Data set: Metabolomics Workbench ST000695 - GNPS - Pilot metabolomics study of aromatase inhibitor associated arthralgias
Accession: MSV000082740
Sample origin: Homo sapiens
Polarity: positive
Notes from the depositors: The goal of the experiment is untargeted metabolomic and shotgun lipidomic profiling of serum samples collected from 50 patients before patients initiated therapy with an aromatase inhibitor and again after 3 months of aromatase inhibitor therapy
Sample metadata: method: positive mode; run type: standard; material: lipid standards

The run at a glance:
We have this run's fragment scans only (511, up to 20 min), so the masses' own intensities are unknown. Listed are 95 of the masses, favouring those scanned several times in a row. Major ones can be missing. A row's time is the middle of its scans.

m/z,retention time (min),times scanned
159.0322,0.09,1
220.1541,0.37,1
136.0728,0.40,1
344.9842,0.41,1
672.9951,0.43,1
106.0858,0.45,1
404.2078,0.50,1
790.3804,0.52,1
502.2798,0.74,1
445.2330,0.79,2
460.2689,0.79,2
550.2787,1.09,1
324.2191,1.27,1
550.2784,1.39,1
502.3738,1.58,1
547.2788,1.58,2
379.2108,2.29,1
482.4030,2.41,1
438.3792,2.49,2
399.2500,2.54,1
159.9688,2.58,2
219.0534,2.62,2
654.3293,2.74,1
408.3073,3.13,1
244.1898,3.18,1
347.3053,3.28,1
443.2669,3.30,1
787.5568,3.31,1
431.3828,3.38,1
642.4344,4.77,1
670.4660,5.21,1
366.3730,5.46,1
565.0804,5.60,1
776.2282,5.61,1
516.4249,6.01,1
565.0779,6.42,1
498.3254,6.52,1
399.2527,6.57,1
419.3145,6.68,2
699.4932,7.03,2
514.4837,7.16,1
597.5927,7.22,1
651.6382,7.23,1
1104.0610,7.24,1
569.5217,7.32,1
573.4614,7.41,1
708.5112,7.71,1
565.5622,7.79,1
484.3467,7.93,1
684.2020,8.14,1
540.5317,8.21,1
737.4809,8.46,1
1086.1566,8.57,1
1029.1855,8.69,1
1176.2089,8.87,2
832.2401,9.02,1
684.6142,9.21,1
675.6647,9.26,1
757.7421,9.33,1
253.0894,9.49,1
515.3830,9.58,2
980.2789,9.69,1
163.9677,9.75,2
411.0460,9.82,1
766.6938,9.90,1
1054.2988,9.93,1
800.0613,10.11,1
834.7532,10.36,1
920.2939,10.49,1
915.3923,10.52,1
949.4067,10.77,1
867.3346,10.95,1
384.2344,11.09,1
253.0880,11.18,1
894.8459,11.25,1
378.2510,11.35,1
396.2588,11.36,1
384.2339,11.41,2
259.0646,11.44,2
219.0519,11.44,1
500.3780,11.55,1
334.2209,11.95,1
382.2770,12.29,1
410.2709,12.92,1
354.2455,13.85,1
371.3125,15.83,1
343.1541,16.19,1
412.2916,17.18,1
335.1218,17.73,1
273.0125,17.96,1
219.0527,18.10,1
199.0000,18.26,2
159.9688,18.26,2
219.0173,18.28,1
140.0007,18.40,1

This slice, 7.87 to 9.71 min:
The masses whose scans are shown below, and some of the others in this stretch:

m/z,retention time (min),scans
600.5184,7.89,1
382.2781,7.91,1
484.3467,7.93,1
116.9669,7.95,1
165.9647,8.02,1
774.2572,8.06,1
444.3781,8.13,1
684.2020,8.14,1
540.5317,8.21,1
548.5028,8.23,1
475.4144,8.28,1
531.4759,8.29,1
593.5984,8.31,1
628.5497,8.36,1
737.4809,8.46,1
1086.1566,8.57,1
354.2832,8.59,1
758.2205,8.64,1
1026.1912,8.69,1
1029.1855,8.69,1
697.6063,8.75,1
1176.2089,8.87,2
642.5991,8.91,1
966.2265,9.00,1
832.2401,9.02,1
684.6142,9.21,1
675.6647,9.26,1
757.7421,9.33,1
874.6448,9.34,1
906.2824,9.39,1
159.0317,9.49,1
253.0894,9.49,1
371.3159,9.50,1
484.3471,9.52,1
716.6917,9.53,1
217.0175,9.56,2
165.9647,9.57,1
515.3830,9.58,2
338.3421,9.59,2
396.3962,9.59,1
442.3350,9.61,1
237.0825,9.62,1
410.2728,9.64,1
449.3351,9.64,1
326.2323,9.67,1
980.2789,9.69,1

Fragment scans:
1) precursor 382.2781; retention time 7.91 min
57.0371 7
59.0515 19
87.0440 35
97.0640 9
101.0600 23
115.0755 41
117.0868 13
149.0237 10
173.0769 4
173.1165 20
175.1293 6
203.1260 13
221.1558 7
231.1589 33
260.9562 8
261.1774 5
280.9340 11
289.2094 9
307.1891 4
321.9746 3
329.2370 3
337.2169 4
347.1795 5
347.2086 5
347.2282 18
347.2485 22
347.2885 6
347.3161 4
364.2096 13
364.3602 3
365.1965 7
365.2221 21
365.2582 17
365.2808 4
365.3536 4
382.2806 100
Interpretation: Fragments with one fitting formula: 101.0600 C5H9O2+, 87.0440 C4H7O2+. Candidate ion formulas, none certain: C18H40NO7+ 0.12. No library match.

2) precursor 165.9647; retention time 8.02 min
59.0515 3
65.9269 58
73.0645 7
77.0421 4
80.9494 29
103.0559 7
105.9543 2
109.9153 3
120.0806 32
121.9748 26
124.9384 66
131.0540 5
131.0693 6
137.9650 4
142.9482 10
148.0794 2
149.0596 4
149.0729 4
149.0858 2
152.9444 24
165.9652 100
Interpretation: Reads as inorganic or metal-containing ion. Estimated probability 0.80.

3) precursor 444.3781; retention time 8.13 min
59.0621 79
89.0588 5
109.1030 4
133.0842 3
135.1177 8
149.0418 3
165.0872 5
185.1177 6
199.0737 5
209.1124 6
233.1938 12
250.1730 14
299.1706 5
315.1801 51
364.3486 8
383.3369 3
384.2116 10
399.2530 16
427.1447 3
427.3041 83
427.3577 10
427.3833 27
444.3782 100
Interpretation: Fragments with one fitting formula: 135.1177 C10H15+, 89.0588 C4H9O2+. Formula: undetermined. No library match.

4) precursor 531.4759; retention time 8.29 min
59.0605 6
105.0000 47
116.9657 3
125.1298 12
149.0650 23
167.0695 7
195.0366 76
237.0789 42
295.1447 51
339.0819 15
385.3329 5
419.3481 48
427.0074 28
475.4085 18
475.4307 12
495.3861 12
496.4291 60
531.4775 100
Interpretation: Best ion formula, uncertain: C35H63O3+. A better scan would help confirm this.

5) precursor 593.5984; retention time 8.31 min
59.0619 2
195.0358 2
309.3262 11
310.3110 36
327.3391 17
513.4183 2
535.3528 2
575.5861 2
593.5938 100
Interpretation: [M+H]+ of C38H76N2O2; probably CCCCCCCCCCCCCCCCCC(=O)NCCNC(=O)CCCCCCCCCCCCCCCCC or a near isomer. Estimated probability 0.74. Class: Fatty Acyls.
Annotated peaks:
  593.5938 = precursor
  575.5861 = C38H75N2O+
  310.3110 = C20H40NO+
  309.3262 = C20H41N2+

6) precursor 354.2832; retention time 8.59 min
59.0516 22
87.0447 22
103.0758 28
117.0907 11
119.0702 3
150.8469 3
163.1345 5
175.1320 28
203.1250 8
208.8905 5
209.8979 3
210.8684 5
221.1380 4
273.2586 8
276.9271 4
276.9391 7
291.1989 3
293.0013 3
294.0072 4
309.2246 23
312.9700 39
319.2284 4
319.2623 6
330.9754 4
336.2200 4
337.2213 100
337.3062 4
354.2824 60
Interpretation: Precursor loses C2H7N to 309.2246. Fragments with one fitting formula: 103.0758 C5H11O2+, 87.0447 C4H7O2+. Formula: undetermined. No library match.

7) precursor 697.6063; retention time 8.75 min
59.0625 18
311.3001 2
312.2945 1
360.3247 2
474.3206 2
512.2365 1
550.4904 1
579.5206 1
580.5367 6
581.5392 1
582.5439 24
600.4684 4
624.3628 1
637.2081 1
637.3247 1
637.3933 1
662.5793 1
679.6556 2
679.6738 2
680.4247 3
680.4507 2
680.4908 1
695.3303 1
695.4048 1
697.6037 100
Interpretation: Reads as inorganic or metal-containing ion. Estimated probability 0.80.

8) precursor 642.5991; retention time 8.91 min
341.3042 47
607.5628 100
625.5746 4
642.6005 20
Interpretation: Best ion formula, uncertain: C39H80NO5+.
Annotated peaks:
  642.6005 = precursor
  607.5628 = C39H75O4+
  341.3042 = C21H41O3+

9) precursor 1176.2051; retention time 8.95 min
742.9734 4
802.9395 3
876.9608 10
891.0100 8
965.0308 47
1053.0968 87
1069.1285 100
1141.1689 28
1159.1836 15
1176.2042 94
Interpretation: Precursor loses NH3 to 1159.1836, H2O + NH3 to 1141.1689. Formula: undetermined. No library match.

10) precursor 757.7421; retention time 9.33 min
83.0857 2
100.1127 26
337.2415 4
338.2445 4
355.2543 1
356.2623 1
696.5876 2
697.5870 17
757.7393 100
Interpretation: Fragments with one fitting formula: 100.1127 C6H14N+, 83.0857 C6H11+. Formula: undetermined. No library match.

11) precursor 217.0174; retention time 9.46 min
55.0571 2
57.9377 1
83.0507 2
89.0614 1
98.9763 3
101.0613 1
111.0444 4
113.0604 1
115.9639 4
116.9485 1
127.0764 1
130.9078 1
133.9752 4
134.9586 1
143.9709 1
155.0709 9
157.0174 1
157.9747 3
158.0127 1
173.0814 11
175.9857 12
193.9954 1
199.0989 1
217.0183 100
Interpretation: Fragments with one fitting formula: 111.0444 C6H7O2+. Formula: undetermined. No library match.

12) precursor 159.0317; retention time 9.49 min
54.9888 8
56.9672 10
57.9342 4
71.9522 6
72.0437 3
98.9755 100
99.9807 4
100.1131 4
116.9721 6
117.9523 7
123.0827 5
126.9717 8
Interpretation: Reads as inorganic or metal-containing ion. Estimated probability 0.80.

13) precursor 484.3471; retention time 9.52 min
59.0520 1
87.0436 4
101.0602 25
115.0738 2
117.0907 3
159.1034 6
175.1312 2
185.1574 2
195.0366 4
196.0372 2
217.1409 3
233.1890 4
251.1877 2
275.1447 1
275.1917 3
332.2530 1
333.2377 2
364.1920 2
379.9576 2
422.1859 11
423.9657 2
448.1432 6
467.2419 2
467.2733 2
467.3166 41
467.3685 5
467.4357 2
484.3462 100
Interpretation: Fragments with one fitting formula: 101.0602 C5H9O2+, 87.0436 C4H7O2+. Formula: undetermined. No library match.

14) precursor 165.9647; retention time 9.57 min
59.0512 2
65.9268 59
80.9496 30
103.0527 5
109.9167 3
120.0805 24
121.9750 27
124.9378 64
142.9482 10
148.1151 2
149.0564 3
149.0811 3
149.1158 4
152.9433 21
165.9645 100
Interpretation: Reads as inorganic or metal-containing ion. Estimated probability 0.80.

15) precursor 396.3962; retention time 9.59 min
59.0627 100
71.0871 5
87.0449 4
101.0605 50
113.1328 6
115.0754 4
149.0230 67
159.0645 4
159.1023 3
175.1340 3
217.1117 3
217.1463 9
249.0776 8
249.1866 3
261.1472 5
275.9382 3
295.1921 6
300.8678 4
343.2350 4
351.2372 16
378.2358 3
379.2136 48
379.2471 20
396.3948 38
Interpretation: Fragments with one fitting formula: 113.1328 C8H17+, 101.0605 C5H9O2+. Formula: undetermined. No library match.

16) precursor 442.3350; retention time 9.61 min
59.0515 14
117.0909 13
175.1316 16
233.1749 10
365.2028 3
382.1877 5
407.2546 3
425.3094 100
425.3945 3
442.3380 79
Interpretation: Precursor loses NH3 to 425.3094. Formula: undetermined. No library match.

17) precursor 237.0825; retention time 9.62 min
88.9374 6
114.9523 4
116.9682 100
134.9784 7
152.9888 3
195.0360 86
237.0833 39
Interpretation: Reads as inorganic or metal-containing ion. Estimated probability 0.93.

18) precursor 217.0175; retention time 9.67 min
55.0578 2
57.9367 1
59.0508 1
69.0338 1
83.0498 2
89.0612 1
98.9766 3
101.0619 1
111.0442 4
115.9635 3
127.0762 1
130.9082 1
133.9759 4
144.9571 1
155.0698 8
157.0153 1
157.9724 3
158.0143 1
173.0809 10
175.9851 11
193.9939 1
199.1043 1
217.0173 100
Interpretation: Fragments with one fitting formula: 83.0498 C5H7O+. Formula: undetermined. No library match.

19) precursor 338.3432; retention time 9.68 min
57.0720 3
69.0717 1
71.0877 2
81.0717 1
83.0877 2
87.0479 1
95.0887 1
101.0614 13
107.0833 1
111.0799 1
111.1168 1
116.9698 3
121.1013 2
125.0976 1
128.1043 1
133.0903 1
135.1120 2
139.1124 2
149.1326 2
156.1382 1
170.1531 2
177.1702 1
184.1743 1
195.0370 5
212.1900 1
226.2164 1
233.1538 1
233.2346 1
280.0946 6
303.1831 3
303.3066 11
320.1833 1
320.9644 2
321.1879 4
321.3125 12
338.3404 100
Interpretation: Best ion formula, uncertain: C22H44NO+. A better scan would help confirm this.

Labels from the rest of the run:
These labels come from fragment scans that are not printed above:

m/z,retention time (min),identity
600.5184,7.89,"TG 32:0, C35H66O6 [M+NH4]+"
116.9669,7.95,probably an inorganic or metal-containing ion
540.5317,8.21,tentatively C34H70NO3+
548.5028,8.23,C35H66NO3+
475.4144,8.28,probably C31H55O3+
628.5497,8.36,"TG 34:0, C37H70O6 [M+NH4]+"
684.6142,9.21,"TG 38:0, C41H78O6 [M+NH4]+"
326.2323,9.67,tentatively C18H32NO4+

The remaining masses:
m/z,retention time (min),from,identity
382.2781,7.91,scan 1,no label
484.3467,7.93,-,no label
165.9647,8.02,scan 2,probably an inorganic or metal-containing ion
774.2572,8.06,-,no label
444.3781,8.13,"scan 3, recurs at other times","no label (perhaps background, or a peak's tail)"
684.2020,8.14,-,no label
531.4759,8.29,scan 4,tentatively C35H63O3+
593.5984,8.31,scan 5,"likely CCCCCCCCCCCCCCCCCC(=O)NCCNC(=O)CCCCCCCCCCCCCCCCC or an isomer, C38H76N2O2 [M+H]+, usually a lab contaminant"
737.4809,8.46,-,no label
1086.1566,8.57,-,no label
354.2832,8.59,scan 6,no label
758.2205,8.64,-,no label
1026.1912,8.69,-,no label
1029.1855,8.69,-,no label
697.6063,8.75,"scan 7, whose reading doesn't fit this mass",no label
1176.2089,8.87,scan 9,no label
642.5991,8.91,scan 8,tentatively C39H80NO5+
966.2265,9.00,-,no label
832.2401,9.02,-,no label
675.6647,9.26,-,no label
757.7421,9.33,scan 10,no label
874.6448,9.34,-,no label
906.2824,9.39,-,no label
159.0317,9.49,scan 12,probably an inorganic or metal-containing ion
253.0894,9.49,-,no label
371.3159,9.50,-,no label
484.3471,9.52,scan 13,no label
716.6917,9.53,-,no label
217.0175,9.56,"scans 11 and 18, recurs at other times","no label (perhaps background, or a peak's tail)"
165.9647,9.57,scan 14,probably an inorganic or metal-containing ion
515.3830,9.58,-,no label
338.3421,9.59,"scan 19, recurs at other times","tentatively C22H44NO+ (perhaps background, or a peak's tail)"
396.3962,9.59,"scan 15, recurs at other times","no label (perhaps background, or a peak's tail)"
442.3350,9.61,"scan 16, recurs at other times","no label (perhaps background, or a peak's tail)"
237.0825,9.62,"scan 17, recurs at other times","probably an inorganic or metal-containing ion (perhaps background, or a peak's tail)"
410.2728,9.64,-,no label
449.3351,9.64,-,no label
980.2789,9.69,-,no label